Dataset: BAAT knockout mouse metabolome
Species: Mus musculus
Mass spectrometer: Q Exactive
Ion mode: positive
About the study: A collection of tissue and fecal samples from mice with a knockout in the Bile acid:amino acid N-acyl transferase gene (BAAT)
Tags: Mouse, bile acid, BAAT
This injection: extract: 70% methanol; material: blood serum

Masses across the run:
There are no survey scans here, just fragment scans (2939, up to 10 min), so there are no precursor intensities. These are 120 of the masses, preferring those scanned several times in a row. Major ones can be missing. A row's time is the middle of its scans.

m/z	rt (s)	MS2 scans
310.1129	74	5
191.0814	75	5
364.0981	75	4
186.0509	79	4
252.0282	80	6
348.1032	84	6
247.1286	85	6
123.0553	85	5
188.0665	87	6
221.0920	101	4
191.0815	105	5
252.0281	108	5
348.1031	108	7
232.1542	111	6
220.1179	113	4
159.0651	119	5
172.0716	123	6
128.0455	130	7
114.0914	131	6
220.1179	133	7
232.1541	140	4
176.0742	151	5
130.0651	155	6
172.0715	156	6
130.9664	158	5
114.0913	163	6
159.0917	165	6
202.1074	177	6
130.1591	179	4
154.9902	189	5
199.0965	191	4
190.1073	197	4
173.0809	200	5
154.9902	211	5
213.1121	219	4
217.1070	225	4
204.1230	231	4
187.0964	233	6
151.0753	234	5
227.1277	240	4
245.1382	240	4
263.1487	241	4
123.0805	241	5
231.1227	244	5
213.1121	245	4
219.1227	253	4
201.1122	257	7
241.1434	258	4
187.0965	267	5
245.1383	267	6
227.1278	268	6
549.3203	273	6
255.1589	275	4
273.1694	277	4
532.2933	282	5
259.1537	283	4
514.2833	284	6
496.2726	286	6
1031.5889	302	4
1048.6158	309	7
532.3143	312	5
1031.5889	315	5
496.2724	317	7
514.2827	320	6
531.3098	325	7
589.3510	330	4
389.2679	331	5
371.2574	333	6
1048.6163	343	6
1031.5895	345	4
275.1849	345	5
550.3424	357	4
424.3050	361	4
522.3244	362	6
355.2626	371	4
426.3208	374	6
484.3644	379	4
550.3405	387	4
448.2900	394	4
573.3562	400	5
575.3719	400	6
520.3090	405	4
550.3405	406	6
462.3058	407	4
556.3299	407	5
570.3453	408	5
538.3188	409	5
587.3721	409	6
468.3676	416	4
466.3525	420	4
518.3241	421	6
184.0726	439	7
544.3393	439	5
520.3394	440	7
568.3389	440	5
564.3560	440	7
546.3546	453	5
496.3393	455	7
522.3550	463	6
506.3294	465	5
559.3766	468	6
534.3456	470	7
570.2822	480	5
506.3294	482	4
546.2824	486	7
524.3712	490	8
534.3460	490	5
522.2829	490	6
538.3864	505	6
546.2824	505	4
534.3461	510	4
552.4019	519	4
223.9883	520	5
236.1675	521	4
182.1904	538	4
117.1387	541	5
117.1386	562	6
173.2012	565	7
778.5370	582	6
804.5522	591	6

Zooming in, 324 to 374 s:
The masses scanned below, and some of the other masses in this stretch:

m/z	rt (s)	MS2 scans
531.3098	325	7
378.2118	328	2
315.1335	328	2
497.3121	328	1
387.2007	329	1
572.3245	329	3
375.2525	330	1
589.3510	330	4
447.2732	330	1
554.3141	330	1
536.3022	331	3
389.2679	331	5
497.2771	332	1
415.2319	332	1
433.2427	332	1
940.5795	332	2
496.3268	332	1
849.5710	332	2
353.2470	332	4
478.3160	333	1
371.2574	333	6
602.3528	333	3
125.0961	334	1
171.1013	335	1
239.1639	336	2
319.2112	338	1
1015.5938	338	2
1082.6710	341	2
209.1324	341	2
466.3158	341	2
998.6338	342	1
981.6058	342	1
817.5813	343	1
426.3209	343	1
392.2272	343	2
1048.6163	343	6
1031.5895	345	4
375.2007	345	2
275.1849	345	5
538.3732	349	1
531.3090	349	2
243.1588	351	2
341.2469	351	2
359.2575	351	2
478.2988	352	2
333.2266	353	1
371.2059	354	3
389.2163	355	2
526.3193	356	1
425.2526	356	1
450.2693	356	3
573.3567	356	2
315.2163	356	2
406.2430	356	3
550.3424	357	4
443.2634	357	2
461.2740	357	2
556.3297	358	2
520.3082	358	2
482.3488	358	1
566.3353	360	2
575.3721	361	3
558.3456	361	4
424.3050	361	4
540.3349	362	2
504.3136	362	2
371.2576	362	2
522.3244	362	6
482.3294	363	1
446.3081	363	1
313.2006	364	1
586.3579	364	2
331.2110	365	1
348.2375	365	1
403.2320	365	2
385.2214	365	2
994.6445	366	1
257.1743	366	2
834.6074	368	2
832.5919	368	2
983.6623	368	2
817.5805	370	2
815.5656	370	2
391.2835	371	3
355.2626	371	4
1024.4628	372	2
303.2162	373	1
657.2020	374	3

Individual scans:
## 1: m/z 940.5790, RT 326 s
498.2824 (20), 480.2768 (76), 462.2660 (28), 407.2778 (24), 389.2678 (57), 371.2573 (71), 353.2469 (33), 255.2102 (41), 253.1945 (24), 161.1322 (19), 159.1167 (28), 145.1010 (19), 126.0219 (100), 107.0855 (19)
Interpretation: By mass alone: 161.1322 C12H17+, 159.1167 C12H15+, 145.1010 C11H13+, 107.0855 C8H11+.

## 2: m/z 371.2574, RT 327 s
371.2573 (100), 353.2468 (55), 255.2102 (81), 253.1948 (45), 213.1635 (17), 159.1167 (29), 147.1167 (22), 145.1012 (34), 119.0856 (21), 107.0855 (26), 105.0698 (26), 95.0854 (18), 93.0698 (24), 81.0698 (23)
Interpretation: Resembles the [M+H-2H2O]+ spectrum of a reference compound (CC(C(O)CC(=O)O)C1CCC2C3C(O)CC4CC(O)CCC4(C)C3CCC12C, m/z 373.2737); the precursor differs by -H2. (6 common, 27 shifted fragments) That gives C24H35O3+. The formula is firmer than the structure.
Peak assignments: m/z 371.2573 C24H35O3+ (precursor); m/z 353.2468 C24H33O2+ loss of H2O; m/z 255.2102 C19H27+; m/z 253.1948 C19H25+; m/z 213.1635 C16H21+; m/z 159.1167 C12H15+; m/z 147.1167 C11H15+; m/z 145.1012 C11H13+; m/z 119.0856 C9H11+; m/z 107.0855 C8H11+; m/z 105.0698 C8H9+; m/z 95.0854 C7H11+; m/z 93.0698 C7H9+

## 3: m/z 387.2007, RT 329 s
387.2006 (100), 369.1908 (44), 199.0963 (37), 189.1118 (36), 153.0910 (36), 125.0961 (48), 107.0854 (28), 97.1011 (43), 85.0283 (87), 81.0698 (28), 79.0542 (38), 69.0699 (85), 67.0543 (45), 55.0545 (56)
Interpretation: Composition C19H31O8+; not identified further. Estimated probability 0.94.
Peak assignments: m/z 387.2006 C19H31O8+ (precursor); m/z 369.1908 C19H29O7+ loss of H2O; m/z 199.0963 C10H15O4+; m/z 189.1118 C9H17O4+; m/z 153.0910 C9H13O2+; m/z 125.0961 C8H13O+; m/z 107.0854 C8H11+; m/z 97.1011 C7H13+; m/z 85.0283 C4H5O2+; m/z 81.0698 C6H9+; m/z 79.0542 C6H7+; m/z 69.0699 C5H9+; m/z 67.0543 C5H7+; m/z 55.0545 C4H7+

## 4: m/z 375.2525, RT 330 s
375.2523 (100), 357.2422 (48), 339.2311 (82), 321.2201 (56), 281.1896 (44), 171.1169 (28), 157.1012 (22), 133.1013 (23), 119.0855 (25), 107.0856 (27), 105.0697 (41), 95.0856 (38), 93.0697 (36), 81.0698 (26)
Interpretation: Composition C23H35O4+; not identified further. Estimated probability 1.00. Class: Steroids and steroid derivatives.
Peak assignments: m/z 375.2523 C23H35O4+ (precursor); m/z 357.2422 C23H33O3+ loss of H2O; m/z 339.2311 C23H31O2+ loss of 2 H2O; m/z 321.2201 C23H29O+ loss of 3 H2O; m/z 281.1896 C20H25O+; m/z 171.1169 C13H15+; m/z 157.1012 C12H13+; m/z 133.1013 C10H13+; m/z 119.0855 C9H11+; m/z 107.0856 C8H11+; m/z 105.0697 C8H9+; m/z 95.0856 C7H11+; m/z 93.0697 C7H9+; m/z 81.0698 C6H9+

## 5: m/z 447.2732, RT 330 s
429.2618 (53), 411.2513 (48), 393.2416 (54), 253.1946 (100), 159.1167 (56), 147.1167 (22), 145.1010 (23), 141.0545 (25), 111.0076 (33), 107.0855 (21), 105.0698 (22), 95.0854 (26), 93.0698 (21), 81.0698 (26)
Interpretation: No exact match. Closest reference: Telocinobufagin, CC12CCC(O)CC1(O)CCC1C2CCC2(C)C(c3ccc(=O)oc3)CCC12O ([M+H]+ 403.2479), shifted by +44.0262 (+C2H4O). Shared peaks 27, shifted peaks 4. So [M+H]+ of C26H38O6. The formula is firmer than the structure.
Peak assignments: m/z 429.2618 C26H37O5+ loss of H2O; m/z 411.2513 C26H35O4+ loss of 2 H2O; m/z 393.2416 C26H33O3+ loss of 3 H2O; m/z 253.1946 C19H25+; m/z 159.1167 C12H15+; m/z 147.1167 C11H15+; m/z 145.1010 C11H13+; m/z 107.0855 C8H11+; m/z 105.0698 C8H9+; m/z 93.0698 C7H9+; m/z 81.0698 C6H9+

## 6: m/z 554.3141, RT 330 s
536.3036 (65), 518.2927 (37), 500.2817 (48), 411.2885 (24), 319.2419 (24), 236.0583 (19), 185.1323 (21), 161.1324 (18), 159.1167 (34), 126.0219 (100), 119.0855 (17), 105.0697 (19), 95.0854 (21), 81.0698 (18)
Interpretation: Composition C29H48NO7S+; not identified further. Estimated probability 0.99. Class: Steroids and steroid derivatives.
Peak assignments: m/z 536.3036 C29H46NO6S+ loss of H2O; m/z 518.2927 C29H44NO5S+ loss of 2 H2O; m/z 500.2817 C29H42NO4S+ loss of 3 H2O; m/z 411.2885 C27H39O3+; m/z 236.0583 C8H14NO5S+; m/z 185.1323 C14H17+; m/z 161.1324 C12H17+; m/z 159.1167 C12H15+; m/z 126.0219 C2H8NO3S+; m/z 119.0855 C9H11+; m/z 105.0697 C8H9+; m/z 95.0854 C7H11+; m/z 81.0698 C6H9+

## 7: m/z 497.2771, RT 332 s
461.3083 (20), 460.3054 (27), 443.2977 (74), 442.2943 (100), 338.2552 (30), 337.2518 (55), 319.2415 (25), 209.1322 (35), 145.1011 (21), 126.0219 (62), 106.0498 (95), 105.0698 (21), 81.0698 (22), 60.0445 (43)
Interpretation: By mass alone: 145.1011 C11H13+, 106.0498 C3H8NO3+, 105.0698 C8H9+, 81.0698 C6H9+, 60.0445 C2H6NO+.

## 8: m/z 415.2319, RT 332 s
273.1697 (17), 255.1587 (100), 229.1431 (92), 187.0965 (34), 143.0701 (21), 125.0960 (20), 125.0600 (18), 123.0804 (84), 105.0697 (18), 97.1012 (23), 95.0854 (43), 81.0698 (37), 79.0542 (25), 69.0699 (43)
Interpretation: Best ion formula, uncertain: C21H35O8+. Estimated probability 0.80.
Peak assignments: m/z 273.1697 C14H25O5+; m/z 255.1587 C14H23O4+; m/z 229.1431 C12H21O4+; m/z 187.0965 C9H15O4+; m/z 143.0701 C7H11O3+; m/z 125.0960 C8H13O+; m/z 125.0600 C7H9O2+; m/z 123.0804 C8H11O+; m/z 105.0697 C8H9+; m/z 97.1012 C7H13+; m/z 95.0854 C7H11+; m/z 81.0698 C6H9+; m/z 79.0542 C6H7+; m/z 69.0699 C5H9+

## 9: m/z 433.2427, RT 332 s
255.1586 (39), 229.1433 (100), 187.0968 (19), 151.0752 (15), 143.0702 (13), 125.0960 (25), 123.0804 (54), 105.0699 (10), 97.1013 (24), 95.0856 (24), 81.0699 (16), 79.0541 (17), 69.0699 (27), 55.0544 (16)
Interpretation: Composition C21H37O9+; not identified further. Estimated probability 0.96.
Peak assignments: m/z 255.1586 C14H23O4+; m/z 229.1433 C12H21O4+; m/z 187.0968 C9H15O4+; m/z 151.0752 C9H11O2+; m/z 143.0702 C7H11O3+; m/z 125.0960 C8H13O+; m/z 123.0804 C8H11O+; m/z 105.0699 C8H9+; m/z 97.1013 C7H13+; m/z 95.0856 C7H11+; m/z 81.0699 C6H9+; m/z 79.0541 C6H7+; m/z 69.0699 C5H9+; m/z 55.0544 C4H7+

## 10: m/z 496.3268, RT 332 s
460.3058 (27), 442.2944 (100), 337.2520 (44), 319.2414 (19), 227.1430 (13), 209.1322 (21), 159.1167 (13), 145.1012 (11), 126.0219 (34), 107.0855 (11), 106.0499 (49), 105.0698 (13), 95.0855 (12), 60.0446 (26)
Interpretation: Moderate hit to Ser-CA, CC(CCC(=O)NC(CO)C(=O)O)C1CCC2C3C(O)CC4CC(O)CCC4(C)C3CC(O)C12C; C27H45NO7 as [M+H]+. The formula is firmer than the structure. Class: Steroids and steroid derivatives.
Peak assignments: m/z 460.3058 C27H42NO5+ loss of 2 H2O; m/z 442.2944 C27H40NO4+ loss of 3 H2O; m/z 337.2520 C24H33O+; m/z 319.2414 C24H31+; m/z 227.1430 C16H19O+; m/z 209.1322 C16H17+; m/z 159.1167 C12H15+; m/z 145.1012 C11H13+; m/z 107.0855 C8H11+; m/z 106.0499 C3H8NO3+; m/z 105.0698 C8H9+; m/z 95.0855 C7H11+

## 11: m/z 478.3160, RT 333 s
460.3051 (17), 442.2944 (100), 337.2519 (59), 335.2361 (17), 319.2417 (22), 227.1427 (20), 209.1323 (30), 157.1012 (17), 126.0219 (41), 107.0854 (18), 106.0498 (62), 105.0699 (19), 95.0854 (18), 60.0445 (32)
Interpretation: Comes out with scan 10, and together they fit one molecule, C27H45NO7, as [M+H]+ there and [M+H-H2O]+ here. That would make the ion C27H44NO6+.
Peak assignments: m/z 460.3051 C27H42NO5+ loss of H2O; m/z 442.2944 C27H40NO4+ loss of 2 H2O; m/z 337.2519 C24H33O+; m/z 335.2361 C24H31O+; m/z 319.2417 C24H31+; m/z 227.1427 C16H19O+; m/z 209.1323 C16H17+; m/z 157.1012 C12H13+; m/z 107.0854 C8H11+; m/z 106.0498 C3H8NO3+; m/z 105.0699 C8H9+; m/z 95.0854 C7H11+; m/z 60.0445 C2H6NO+

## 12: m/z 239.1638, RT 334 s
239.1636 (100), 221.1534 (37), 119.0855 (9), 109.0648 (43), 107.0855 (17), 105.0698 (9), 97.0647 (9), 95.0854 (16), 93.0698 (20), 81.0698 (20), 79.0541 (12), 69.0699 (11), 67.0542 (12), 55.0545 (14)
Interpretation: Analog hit: FA 18:2;O3 | [M+H-2H2O]+ | delta -54.0470 | -C4H6. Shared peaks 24, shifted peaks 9. That gives C14H23O3+. Treat the relationship as a lead only.
Peak assignments: m/z 239.1636 C14H23O3+ (precursor); m/z 221.1534 C14H21O2+ loss of H2O; m/z 119.0855 C9H11+; m/z 109.0648 C7H9O+; m/z 107.0855 C8H11+; m/z 105.0698 C8H9+; m/z 97.0647 C6H9O+; m/z 95.0854 C7H11+; m/z 93.0698 C7H9+; m/z 81.0698 C6H9+; m/z 79.0541 C6H7+; m/z 69.0699 C5H9+; m/z 67.0542 C5H7+; m/z 55.0545 C4H7+

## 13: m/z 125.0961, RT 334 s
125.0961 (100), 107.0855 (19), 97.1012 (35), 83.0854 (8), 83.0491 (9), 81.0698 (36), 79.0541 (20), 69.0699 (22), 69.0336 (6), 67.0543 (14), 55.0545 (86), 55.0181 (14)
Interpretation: Composition C8H13O+; not identified further. Estimated probability 1.00.
Peak assignments: m/z 125.0961 C8H13O+ (precursor); m/z 107.0855 C8H11+ loss of H2O; m/z 97.1012 C7H13+ loss of CO; m/z 83.0854 C6H11+ loss of C2H2O; m/z 83.0491 C5H7O+ loss of C3H6; m/z 81.0698 C6H9+ loss of C2H4O; m/z 79.0541 C6H7+ loss of C2H6O; m/z 69.0699 C5H9+ loss of C3H4O; m/z 69.0336 C4H5O+ loss of C4H8; m/z 67.0543 C5H7+ loss of C3H6O; m/z 55.0545 C4H7+ loss of C4H6O; m/z 55.0181 C3H3O+ loss of C5H10

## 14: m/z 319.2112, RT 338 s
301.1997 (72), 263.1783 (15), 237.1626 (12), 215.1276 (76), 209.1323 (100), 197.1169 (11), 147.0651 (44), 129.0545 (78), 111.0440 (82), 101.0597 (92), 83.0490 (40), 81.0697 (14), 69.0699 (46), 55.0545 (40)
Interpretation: Best ion formula, uncertain: C16H31O6+. Estimated probability 0.80.
Structure candidates for C16H30O6 [M+H]+, most likely first: bis(3-hydroxy-2,2-dimethylpropyl) hexanedioate, CC(C)(CO)COC(=O)CCCCC(=O)OCC(C)(C)CO 15%; bis(4-hydroxypentyl) hexanedioate, CC(O)CCCOC(=O)CCCCC(=O)OCCCC(C)O 5%; bis(2-hydroxypentyl) hexanedioate, CCCC(O)COC(=O)CCCCC(=O)OCC(O)CCC 4%; none of these 76%
Peak assignments: m/z 301.1997 C16H29O5+ loss of H2O; m/z 215.1276 C11H19O4+; m/z 147.0651 C6H11O4+; m/z 129.0545 C6H9O3+; m/z 111.0440 C6H7O2+; m/z 101.0597 C5H9O2+; m/z 83.0490 C5H7O+; m/z 81.0697 C6H9+; m/z 69.0699 C5H9+; m/z 55.0545 C4H7+

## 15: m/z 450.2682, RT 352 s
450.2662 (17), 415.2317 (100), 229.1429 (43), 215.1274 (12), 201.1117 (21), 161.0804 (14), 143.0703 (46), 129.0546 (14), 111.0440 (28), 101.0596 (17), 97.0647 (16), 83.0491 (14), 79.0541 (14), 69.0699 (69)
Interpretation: Losses from the precursor: H2O + NH3 to 415.2317. Candidate ion formulas, none certain: C21H40NO9+, score 0.53. The first would be C21H36O9 as [M+NH4]+. Under C21H40NO9+: assigned ions: 415.2317 C21H35O8+, 229.1429 C12H21O4+, 215.1274 C11H19O4+, 201.1117 C10H17O4+, 161.0804 C7H13O4+, 143.0703 C7H11O3+, 129.0546 C6H9O3+, 111.0440 C6H7O2+, 101.0596 C5H9O2+, 97.0647 C6H9O+, 83.0491 C5H7O+, 79.0541 C6H7+, 69.0699 C5H9+.

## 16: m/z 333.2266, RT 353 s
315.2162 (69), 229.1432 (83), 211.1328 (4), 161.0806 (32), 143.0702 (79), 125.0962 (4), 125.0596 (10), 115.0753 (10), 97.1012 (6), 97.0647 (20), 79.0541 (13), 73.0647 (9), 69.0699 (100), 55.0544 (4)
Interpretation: Likely formula C17H32O6 ([M+H]+, ion C17H33O6+). Estimated probability 0.99. Class: Fatty Acyls.
Structure candidates for C17H32O6 [M+H]+, most likely first: CC(C)(CO)COC(=O)CCCCCC(=O)OCC(C)(C)CO (in silico) 13%; O=C(CCCCCC(=O)OCCCCCO)OCCCCCO (in silico) 3%; none of these 84%
Peak assignments: m/z 315.2162 C17H31O5+ loss of H2O; m/z 229.1432 C12H21O4+; m/z 161.0806 C7H13O4+; m/z 143.0702 C7H11O3+; m/z 125.0962 C8H13O+; m/z 125.0596 C7H9O2+; m/z 115.0753 C6H11O2+; m/z 97.1012 C7H13+; m/z 97.0647 C6H9O+; m/z 79.0541 C6H7+; m/z 73.0647 C4H9O+; m/z 69.0699 C5H9+; m/z 55.0544 C4H7+

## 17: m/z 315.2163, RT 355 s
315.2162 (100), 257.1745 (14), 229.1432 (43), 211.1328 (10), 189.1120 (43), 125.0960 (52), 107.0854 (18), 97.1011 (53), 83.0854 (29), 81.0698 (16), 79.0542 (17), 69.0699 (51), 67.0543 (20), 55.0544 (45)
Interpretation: Elutes with scan 16, and together they fit one molecule, C17H32O6, as [M+H]+ there and [M+H-H2O]+ here. So this ion is probably C17H31O5+.
Peak assignments: m/z 315.2162 C17H31O5+ (precursor); m/z 257.1745 C14H25O4+ loss of C3H6O; m/z 229.1432 C12H21O4+ loss of C5H10O; m/z 211.1328 C12H19O3+; m/z 189.1120 C9H17O4+; m/z 125.0960 C8H13O+; m/z 107.0854 C8H11+; m/z 97.1011 C7H13+; m/z 83.0854 C6H11+; m/z 81.0698 C6H9+; m/z 79.0542 C6H7+; m/z 69.0699 C5H9+; m/z 67.0543 C5H7+; m/z 55.0544 C4H7+

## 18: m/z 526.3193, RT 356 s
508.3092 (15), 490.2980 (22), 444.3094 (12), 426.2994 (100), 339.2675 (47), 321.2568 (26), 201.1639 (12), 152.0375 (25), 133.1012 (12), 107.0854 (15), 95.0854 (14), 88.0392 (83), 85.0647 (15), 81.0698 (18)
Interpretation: Likely formula C28H47NO6S ([M+H]+, ion C28H48NO6S+). Estimated probability 0.76. Class: Steroids and steroid derivatives.
Peak assignments: m/z 508.3092 C28H46NO5S+ loss of H2O; m/z 490.2980 C28H44NO4S+ loss of 2 H2O; m/z 444.3094 C27H42NO4+; m/z 426.2994 C27H40NO3+; m/z 339.2675 C24H35O+; m/z 201.1639 C15H21+; m/z 152.0375 C4H10NO3S+; m/z 133.1012 C10H13+; m/z 107.0854 C8H11+; m/z 95.0854 C7H11+; m/z 88.0392 C3H6NO2+; m/z 85.0647 C5H9O+; m/z 81.0698 C6H9+

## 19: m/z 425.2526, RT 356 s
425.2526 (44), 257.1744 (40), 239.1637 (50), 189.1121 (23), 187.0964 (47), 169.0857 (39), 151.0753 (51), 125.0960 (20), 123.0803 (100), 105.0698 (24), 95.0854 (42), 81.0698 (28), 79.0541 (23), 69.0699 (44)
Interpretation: Best ion formula, uncertain: C23H37O7+. Estimated probability 0.53.
Peak assignments: m/z 425.2526 C23H37O7+ (precursor); m/z 257.1744 C14H25O4+; m/z 239.1637 C14H23O3+; m/z 189.1121 C9H17O4+; m/z 187.0964 C9H15O4+; m/z 169.0857 C9H13O3+; m/z 151.0753 C9H11O2+; m/z 125.0960 C8H13O+; m/z 123.0803 C8H11O+; m/z 105.0698 C8H9+; m/z 95.0854 C7H11+; m/z 81.0698 C6H9+; m/z 79.0541 C6H7+; m/z 69.0699 C5H9+

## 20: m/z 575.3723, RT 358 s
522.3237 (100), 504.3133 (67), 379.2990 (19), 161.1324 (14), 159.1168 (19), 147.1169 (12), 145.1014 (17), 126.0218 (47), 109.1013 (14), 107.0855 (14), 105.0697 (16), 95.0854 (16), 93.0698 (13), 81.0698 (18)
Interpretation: Tentatively CC(CCCC(C)C1CCC2C3C(O)CC4CC(O)CCC4(C)C3CC(O)C12C)C(=O)NCCS(=O)(=O)O or a related isomer (C29H51NO7S, [M+NH4]+). Estimated probability 0.53. Class: Steroids and steroid derivatives.
Structure candidates for C29H51NO7S [M+NH4]+, most likely first: CC(CCCC(C)C1CCC2C3C(O)CC4CC(O)CCC4(C)C3CC(O)C12C)C(=O)NCCS(=O)(=O)O 27%; CC(CCCC(C)C1CCC2C3C(O)CC4CC(O)CC(O)C4(C)C3CCC12C)C(=O)NCCS(=O)(=O)O 3%; none of these 70%
Peak assignments: m/z 522.3237 C29H48NO5S+ loss of 2 H2O + NH3; m/z 504.3133 C29H46NO4S+; m/z 161.1324 C12H17+; m/z 159.1168 C12H15+; m/z 147.1169 C11H15+; m/z 145.1014 C11H13+; m/z 126.0218 C2H8NO3S+; m/z 109.1013 C8H13+; m/z 107.0855 C8H11+; m/z 105.0697 C8H9+; m/z 95.0854 C7H11+; m/z 93.0698 C7H9+; m/z 81.0698 C6H9+

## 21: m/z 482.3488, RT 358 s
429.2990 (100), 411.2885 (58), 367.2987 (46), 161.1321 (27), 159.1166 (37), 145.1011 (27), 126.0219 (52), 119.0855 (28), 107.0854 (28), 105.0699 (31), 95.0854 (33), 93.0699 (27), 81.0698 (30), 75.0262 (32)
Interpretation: Likely formula C27H44O6 ([M+NH4]+, ion C27H48NO6+). Estimated probability 0.92. Class: Steroids and steroid derivatives.
Peak assignments: m/z 429.2990 C27H41O4+ loss of 2 H2O + NH3; m/z 411.2885 C27H39O3+; m/z 367.2987 C26H39O+; m/z 161.1321 C12H17+; m/z 159.1166 C12H15+; m/z 145.1011 C11H13+; m/z 119.0855 C9H11+; m/z 107.0854 C8H11+; m/z 105.0699 C8H9+; m/z 95.0854 C7H11+; m/z 93.0699 C7H9+; m/z 81.0698 C6H9+

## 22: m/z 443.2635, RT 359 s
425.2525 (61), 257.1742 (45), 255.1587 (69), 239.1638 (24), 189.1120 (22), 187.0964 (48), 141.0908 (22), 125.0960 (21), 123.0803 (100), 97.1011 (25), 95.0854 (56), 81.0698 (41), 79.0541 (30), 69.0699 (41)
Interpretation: Composition C23H39O8+; not identified further. Estimated probability 0.98.
Peak assignments: m/z 425.2525 C23H37O7+ loss of H2O; m/z 257.1742 C14H25O4+; m/z 255.1587 C14H23O4+; m/z 239.1638 C14H23O3+; m/z 189.1120 C9H17O4+; m/z 187.0964 C9H15O4+; m/z 141.0908 C8H13O2+; m/z 125.0960 C8H13O+; m/z 123.0803 C8H11O+; m/z 97.1011 C7H13+; m/z 95.0854 C7H11+; m/z 81.0698 C6H9+; m/z 79.0541 C6H7+; m/z 69.0699 C5H9+

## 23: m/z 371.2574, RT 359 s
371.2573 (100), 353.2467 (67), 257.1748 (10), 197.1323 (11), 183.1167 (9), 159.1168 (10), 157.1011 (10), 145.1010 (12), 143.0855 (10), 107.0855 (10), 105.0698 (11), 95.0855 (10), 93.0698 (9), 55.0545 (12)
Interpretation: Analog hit: Muricholic acid | CC(CCC(=O)O)C1CCC2C3C(O)C(O)C4CC(O)CCC4(C)C3CCC12C | [M+H-2H2O]+ | delta -2.0157 | -H2. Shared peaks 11, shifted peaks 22. Ion formula C24H35O3+. The formula is firmer than the structure.
Peak assignments: m/z 371.2573 C24H35O3+ (precursor); m/z 353.2467 C24H33O2+ loss of H2O; m/z 197.1323 C15H17+; m/z 183.1167 C14H15+; m/z 159.1168 C12H15+; m/z 157.1011 C12H13+; m/z 145.1010 C11H13+; m/z 143.0855 C11H11+; m/z 107.0855 C8H11+; m/z 105.0698 C8H9+; m/z 95.0855 C7H11+; m/z 93.0698 C7H9+; m/z 55.0545 C4H7+

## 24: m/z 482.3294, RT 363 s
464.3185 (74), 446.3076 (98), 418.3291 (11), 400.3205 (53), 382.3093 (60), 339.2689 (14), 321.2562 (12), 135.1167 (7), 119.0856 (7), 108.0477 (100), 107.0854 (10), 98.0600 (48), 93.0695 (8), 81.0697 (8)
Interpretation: Composition C27H48NO4S+; not identified further. Estimated probability 0.96. Class: Steroids and steroid derivatives.
Peak assignments: m/z 464.3185 C27H46NO3S+ loss of H2O; m/z 446.3076 C27H44NO2S+ loss of 2 H2O; m/z 400.3205 C26H42NO2+; m/z 382.3093 C26H40NO+; m/z 339.2689 C24H35O+; m/z 321.2562 C24H33+; m/z 135.1167 C10H15+; m/z 119.0856 C9H11+; m/z 108.0477 C3H10NOS+; m/z 107.0854 C8H11+; m/z 98.0600 C5H8NO+; m/z 93.0695 C7H9+; m/z 81.0697 C6H9+

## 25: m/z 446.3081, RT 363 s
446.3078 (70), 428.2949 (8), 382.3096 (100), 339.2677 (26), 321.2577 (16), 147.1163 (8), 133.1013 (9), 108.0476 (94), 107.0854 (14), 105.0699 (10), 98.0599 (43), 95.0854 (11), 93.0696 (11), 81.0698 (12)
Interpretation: Level 4: C27H44NO2S+.
Peak assignments: m/z 446.3078 C27H44NO2S+ (precursor); m/z 382.3096 C26H40NO+ loss of CH4OS; m/z 339.2677 C24H35O+; m/z 321.2577 C24H33+; m/z 147.1163 C11H15+; m/z 133.1013 C10H13+; m/z 108.0476 C3H10NOS+; m/z 107.0854 C8H11+; m/z 105.0699 C8H9+; m/z 98.0599 C5H8NO+; m/z 95.0854 C7H11+; m/z 93.0696 C7H9+; m/z 81.0698 C6H9+

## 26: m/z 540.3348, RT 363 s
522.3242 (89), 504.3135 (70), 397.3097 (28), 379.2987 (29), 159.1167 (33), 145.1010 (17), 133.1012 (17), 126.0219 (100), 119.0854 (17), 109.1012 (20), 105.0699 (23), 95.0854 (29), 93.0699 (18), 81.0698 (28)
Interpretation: Comes out with scan 20, and the two masses fit one molecule, C29H51NO7S, as [M+NH4]+ there and [M+H-H2O]+ here. So this ion is probably C29H50NO6S+.
Peak assignments: m/z 522.3242 C29H48NO5S+ loss of H2O; m/z 504.3135 C29H46NO4S+ loss of 2 H2O; m/z 397.3097 C27H41O2+; m/z 379.2987 C27H39O+; m/z 159.1167 C12H15+; m/z 145.1010 C11H13+; m/z 133.1012 C10H13+; m/z 126.0219 C2H8NO3S+; m/z 119.0854 C9H11+; m/z 109.1012 C8H13+; m/z 105.0699 C8H9+; m/z 95.0854 C7H11+; m/z 81.0698 C6H9+

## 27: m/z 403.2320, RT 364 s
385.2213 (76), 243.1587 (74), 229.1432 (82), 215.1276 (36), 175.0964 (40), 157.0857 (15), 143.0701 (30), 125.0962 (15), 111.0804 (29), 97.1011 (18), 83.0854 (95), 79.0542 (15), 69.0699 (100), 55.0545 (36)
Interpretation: Likely formula C20H34O8 ([M+H]+, ion C20H35O8+). Estimated probability 0.78.
Peak assignments: m/z 385.2213 C20H33O7+ loss of H2O; m/z 243.1587 C13H23O4+; m/z 229.1432 C12H21O4+; m/z 215.1276 C11H19O4+; m/z 175.0964 C8H15O4+; m/z 157.0857 C8H13O3+; m/z 143.0701 C7H11O3+; m/z 125.0962 C8H13O+; m/z 111.0804 C7H11O+; m/z 97.1011 C7H13+; m/z 83.0854 C6H11+; m/z 79.0542 C6H7+; m/z 69.0699 C5H9+; m/z 55.0545 C4H7+

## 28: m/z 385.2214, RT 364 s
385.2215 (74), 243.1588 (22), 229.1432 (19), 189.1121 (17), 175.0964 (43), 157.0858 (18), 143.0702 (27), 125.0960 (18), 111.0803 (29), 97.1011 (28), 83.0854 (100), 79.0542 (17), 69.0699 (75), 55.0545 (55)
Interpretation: Elutes with scan 27, and together they fit one molecule, C20H34O8, as [M+H]+ there and [M+H-H2O]+ here. So this ion is probably C20H33O7+.
Peak assignments: m/z 385.2215 C20H33O7+ (precursor); m/z 243.1588 C13H23O4+; m/z 229.1432 C12H21O4+; m/z 189.1121 C9H17O4+; m/z 175.0964 C8H15O4+; m/z 157.0858 C8H13O3+; m/z 143.0702 C7H11O3+; m/z 125.0960 C8H13O+; m/z 111.0803 C7H11O+; m/z 97.1011 C7H13+; m/z 83.0854 C6H11+; m/z 79.0542 C6H7+; m/z 69.0699 C5H9+; m/z 55.0545 C4H7+

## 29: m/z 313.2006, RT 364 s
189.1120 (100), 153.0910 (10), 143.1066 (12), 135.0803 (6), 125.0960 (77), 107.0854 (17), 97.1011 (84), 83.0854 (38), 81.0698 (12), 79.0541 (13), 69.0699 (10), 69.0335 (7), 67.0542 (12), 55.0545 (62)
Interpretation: Best ion formula, uncertain: C17H29O5+. Estimated probability 0.88.
Peak assignments: m/z 189.1120 C9H17O4+; m/z 153.0910 C9H13O2+; m/z 143.1066 C8H15O2+; m/z 135.0803 C9H11O+; m/z 125.0960 C8H13O+; m/z 107.0854 C8H11+; m/z 97.1011 C7H13+; m/z 83.0854 C6H11+; m/z 81.0698 C6H9+; m/z 79.0541 C6H7+; m/z 69.0699 C5H9+; m/z 69.0335 C4H5O+; m/z 67.0542 C5H7+; m/z 55.0545 C4H7+

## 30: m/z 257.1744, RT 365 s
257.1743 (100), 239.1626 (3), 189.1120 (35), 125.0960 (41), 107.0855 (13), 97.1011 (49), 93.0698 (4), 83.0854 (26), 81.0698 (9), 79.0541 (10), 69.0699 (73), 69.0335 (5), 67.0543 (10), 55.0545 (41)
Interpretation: Level 3: related to the [M+H]+ ion of Azelaic acid, O=C(O)CCCCCCCC(=O)O, with +C5H8 (+68.0626 Da). 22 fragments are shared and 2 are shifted. So [M+H]+ of C14H24O4. The link is tentative.
Peak assignments: m/z 257.1743 C14H25O4+ (precursor); m/z 189.1120 C9H17O4+ loss of C5H8; m/z 125.0960 C8H13O+; m/z 107.0855 C8H11+; m/z 97.1011 C7H13+; m/z 93.0698 C7H9+; m/z 83.0854 C6H11+; m/z 81.0698 C6H9+; m/z 79.0541 C6H7+; m/z 69.0699 C5H9+; m/z 69.0335 C4H5O+; m/z 67.0543 C5H7+; m/z 55.0545 C4H7+

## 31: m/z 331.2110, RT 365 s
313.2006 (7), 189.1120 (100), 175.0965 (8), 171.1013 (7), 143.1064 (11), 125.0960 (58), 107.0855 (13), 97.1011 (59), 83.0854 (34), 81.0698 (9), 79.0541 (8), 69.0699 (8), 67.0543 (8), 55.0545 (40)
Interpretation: Likely formula C17H30O6 ([M+H]+, ion C17H31O6+). Estimated probability 0.98.
Structure candidates for C17H30O6 [M+H]+, most likely first: O=C(O)CCCCCCCOC(=O)CCCCCCCC(=O)O (in silico) 10%; none of these 90%
Peak assignments: m/z 313.2006 C17H29O5+ loss of H2O; m/z 189.1120 C9H17O4+; m/z 175.0965 C8H15O4+; m/z 171.1013 C9H15O3+; m/z 143.1064 C8H15O2+; m/z 125.0960 C8H13O+; m/z 107.0855 C8H11+; m/z 97.1011 C7H13+; m/z 83.0854 C6H11+; m/z 81.0698 C6H9+; m/z 79.0541 C6H7+; m/z 69.0699 C5H9+; m/z 67.0543 C5H7+; m/z 55.0545 C4H7+

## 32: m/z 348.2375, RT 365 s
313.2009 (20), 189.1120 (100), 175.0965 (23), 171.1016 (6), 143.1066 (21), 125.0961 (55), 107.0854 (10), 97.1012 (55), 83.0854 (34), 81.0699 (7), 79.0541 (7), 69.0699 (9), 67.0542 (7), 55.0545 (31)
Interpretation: Elutes with scan 31, and the two masses fit one molecule, C17H30O6, as [M+H]+ there and [M+NH4]+ here. So this ion is probably C17H34NO6+.
Structure candidates for C17H30O6 [M+NH4]+, most likely first: O=C(O)CCCCCCCOC(=O)CCCCCCCC(=O)O (in silico) 11%; CCC(CCCC(=O)O)COC(=O)CCCCCCCC(=O)O (in silico) 5%; CC(C)(CCCCOC(=O)CCCCC(C)(C)C(=O)O)C(=O)O 3%; none of these 81%
Peak assignments: m/z 313.2009 C17H29O5+ loss of H2O + NH3; m/z 189.1120 C9H17O4+; m/z 175.0965 C8H15O4+; m/z 171.1016 C9H15O3+; m/z 143.1066 C8H15O2+; m/z 125.0961 C8H13O+; m/z 107.0854 C8H11+; m/z 97.1012 C7H13+; m/z 83.0854 C6H11+; m/z 81.0699 C6H9+; m/z 79.0541 C6H7+; m/z 69.0699 C5H9+; m/z 67.0542 C5H7+; m/z 55.0545 C4H7+

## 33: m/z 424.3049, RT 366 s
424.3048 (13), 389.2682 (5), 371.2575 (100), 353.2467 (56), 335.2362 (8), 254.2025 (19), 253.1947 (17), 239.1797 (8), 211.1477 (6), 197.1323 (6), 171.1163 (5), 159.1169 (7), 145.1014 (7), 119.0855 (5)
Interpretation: Composition C24H42NO5+; not identified further. Estimated probability 0.99. Class: Steroids and steroid derivatives.
Peak assignments: m/z 424.3048 C24H42NO5+ (precursor); m/z 389.2682 C24H37O4+ loss of H2O + NH3; m/z 371.2575 C24H35O3+ loss of 2 H2O + NH3; m/z 353.2467 C24H33O2+; m/z 335.2362 C24H31O+; m/z 211.1477 C16H19+; m/z 197.1323 C15H17+; m/z 171.1163 C13H15+; m/z 159.1169 C12H15+; m/z 145.1014 C11H13+; m/z 119.0855 C9H11+

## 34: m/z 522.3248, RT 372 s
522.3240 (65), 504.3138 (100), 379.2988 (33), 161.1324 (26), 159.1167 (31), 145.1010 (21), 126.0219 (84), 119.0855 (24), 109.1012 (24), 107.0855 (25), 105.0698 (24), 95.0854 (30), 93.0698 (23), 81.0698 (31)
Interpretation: This mass peaks at the same time as that of scan 20, and together they fit one molecule, C29H51NO7S, as [M+NH4]+ there and [M+H-2H2O]+ here. So this ion is probably C29H48NO5S+.
Peak assignments: m/z 522.3240 C29H48NO5S+ (precursor); m/z 379.2988 C27H39O+; m/z 161.1324 C12H17+; m/z 159.1167 C12H15+; m/z 145.1010 C11H13+; m/z 126.0219 C2H8NO3S+; m/z 119.0855 C9H11+; m/z 109.1012 C8H13+; m/z 107.0855 C8H11+; m/z 105.0698 C8H9+; m/z 95.0854 C7H11+; m/z 93.0698 C7H9+; m/z 81.0698 C6H9+

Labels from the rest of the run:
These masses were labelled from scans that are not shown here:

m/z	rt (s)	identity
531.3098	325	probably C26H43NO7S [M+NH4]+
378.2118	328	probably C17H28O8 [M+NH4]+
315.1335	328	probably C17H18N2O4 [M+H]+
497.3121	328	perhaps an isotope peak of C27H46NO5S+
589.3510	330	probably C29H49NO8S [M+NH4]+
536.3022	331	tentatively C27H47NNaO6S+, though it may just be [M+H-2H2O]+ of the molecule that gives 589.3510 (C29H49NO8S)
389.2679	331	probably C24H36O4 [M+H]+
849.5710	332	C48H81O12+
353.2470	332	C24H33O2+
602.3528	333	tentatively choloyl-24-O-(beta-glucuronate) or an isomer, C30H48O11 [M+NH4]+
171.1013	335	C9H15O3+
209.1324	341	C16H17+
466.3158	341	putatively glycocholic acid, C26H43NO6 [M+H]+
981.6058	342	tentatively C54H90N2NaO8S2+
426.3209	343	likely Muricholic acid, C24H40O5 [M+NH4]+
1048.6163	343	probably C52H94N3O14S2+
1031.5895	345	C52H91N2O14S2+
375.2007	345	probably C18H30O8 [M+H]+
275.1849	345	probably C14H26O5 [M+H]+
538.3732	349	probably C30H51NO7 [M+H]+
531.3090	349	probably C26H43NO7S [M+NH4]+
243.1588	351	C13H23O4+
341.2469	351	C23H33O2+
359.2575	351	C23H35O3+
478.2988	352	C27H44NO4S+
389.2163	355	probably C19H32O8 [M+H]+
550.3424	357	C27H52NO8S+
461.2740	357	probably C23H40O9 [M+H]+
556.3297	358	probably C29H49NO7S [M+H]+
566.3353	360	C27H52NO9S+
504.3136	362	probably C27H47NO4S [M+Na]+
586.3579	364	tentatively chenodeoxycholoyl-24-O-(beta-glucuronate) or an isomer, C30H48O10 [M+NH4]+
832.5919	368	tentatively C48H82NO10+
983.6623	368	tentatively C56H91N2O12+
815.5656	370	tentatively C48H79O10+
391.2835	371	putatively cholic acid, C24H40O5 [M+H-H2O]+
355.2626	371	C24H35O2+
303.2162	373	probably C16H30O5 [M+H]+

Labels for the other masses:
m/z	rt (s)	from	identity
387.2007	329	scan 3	C19H31O8+
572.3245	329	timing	probably [M+H]+ of the molecule that gives 589.3510 (C29H49NO8S)
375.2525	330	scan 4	C23H35O4+
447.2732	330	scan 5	probably C26H38O6 [M+H]+
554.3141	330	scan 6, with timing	probably [M+H-H2O]+ of the molecule that gives 589.3510 (C29H49NO8S)
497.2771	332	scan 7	not assigned
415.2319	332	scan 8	tentatively C21H35O8+
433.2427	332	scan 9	C21H37O9+
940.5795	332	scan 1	not assigned
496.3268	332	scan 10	tentatively Ser-CA or an isomer, C27H45NO7 [M+H]+
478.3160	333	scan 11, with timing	probably [M+H-H2O]+ of the molecule that gives 496.3268 (tentatively Ser-CA or an isomer)
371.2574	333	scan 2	C24H35O3+
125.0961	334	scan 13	C8H13O+
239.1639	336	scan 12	C14H23O3+
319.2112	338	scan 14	tentatively C16H31O6+
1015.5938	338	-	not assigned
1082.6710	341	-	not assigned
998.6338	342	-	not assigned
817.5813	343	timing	probably [2M+H]+ of the molecule that gives 426.3209 (likely Muricholic acid)
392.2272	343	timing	probably [M+NH4]+ of the molecule that gives 375.2007 (C18H30O8)
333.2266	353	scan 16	probably C17H32O6 [M+H]+
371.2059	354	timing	probably [M+H-H2O]+ of the molecule that gives 389.2163 (C19H32O8)
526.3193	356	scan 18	probably C28H47NO6S [M+H]+
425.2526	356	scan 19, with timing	probably [M+H-2H2O]+ of the molecule that gives 461.2740 (C23H40O9)
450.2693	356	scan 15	not assigned
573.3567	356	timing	probably [M+NH4]+ of the molecule that gives 556.3297 (C29H49NO7S)
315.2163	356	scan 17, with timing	probably [M+H-H2O]+ of the molecule that gives 333.2266 (C17H32O6)
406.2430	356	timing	probably [M+NH4]+ of the molecule that gives 389.2163 (C19H32O8)
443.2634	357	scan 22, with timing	probably [M+H-H2O]+ of the molecule that gives 461.2740 (C23H40O9)
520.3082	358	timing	probably [M+H-2H2O]+ of the molecule that gives 556.3297 (C29H49NO7S)
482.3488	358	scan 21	probably C27H44O6 [M+NH4]+
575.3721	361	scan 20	tentatively CC(CCCC(C)C1CCC2C3C(O)CC4CC(O)CCC4(C)C3CC(O)C12C)C(=O)NCCS(=O)(=O)O or an isomer, C29H51NO7S [M+NH4]+
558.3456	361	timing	probably [M+H]+ of the molecule that gives 575.3721 (C29H51NO7S)
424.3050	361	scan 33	C24H42NO5+
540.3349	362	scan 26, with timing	probably [M+H-H2O]+ of the molecule that gives 575.3721 (C29H51NO7S)
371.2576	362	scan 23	C24H35O3+
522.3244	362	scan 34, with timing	probably [M+H-2H2O]+ of the molecule that gives 575.3721 (C29H51NO7S)
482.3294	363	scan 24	C27H48NO4S+
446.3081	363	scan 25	C27H44NO2S+
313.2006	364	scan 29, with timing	probably [M+H-H2O]+ of the molecule that gives 331.2110 (C17H30O6)
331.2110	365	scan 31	probably C17H30O6 [M+H]+
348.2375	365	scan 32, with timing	probably [M+NH4]+ of the molecule that gives 331.2110 (C17H30O6)
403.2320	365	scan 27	probably C20H34O8 [M+H]+
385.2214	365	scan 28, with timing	probably [M+H-H2O]+ of the molecule that gives 403.2320 (C20H34O8)
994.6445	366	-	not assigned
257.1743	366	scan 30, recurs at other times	probably C14H24O4 [M+H]+ (perhaps background, or a peak's tail)
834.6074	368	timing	probably [2M+NH4]+ of the molecule that gives 391.2835 (putatively cholic acid)
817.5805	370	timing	probably [2M+H]+ of the molecule that gives 391.2835 (putatively cholic acid)
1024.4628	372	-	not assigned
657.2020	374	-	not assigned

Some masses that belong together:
- At 330 s, 3 masses probably come from one molecule, C29H49NO8S: 589.3510 [M+NH4]+, 572.3245 [M+H]+ and 554.3141 [M+H-H2O]+.
- At 332 s, 2 masses probably come from one molecule, tentatively Ser-CA or an isomer (C27H45NO7): 496.3268 [M+H]+ and 478.3160 [M+H-H2O]+.
- At 343 s, 2 masses probably come from one molecule, likely Muricholic acid (C24H40O5): 426.3209 [M+NH4]+ and 817.5813 [2M+H]+.
- At 345 s, 2 masses probably come from one molecule, C18H30O8: 375.2007 [M+H]+ and 392.2272 [M+NH4]+.
- At 353 s, 2 masses probably come from one molecule, C17H32O6: 333.2266 [M+H]+ and 315.2163 [M+H-H2O]+.
- At 355 s, 3 masses probably come from one molecule, C19H32O8: 389.2163 [M+H]+, 406.2430 [M+NH4]+ and 371.2059 [M+H-H2O]+.
- At 357 s, 3 masses probably come from one molecule, C23H40O9: 461.2740 [M+H]+, 443.2634 [M+H-H2O]+ and 425.2526 [M+H-2H2O]+.
- At 358 s, 3 masses probably come from one molecule, C29H49NO7S: 556.3297 [M+H]+, 573.3567 [M+NH4]+ and 520.3082 [M+H-2H2O]+.
- At 361 s, 4 masses probably come from one molecule, tentatively CC(CCCC(C)C1CCC2C3C(O)CC4CC(O)CCC4(C)C3CC(O)C12C)C(=O)NCCS(=O)(=O)O or an isomer (C29H51NO7S): 575.3721 [M+NH4]+, 558.3456 [M+H]+, 540.3349 [M+H-H2O]+ and 522.3244 [M+H-2H2O]+.
- At 365 s, 3 masses probably come from one molecule, C17H30O6: 331.2110 [M+H]+, 348.2375 [M+NH4]+ and 313.2006 [M+H-H2O]+.
- At 365 s, 2 masses probably come from one molecule, C20H34O8: 403.2320 [M+H]+ and 385.2214 [M+H-H2O]+.
- At 371 s, 3 masses probably come from one molecule, putatively cholic acid (C24H40O5): 391.2835 [M+H-H2O]+, 817.5805 [2M+H]+ and 834.6074 [2M+NH4]+.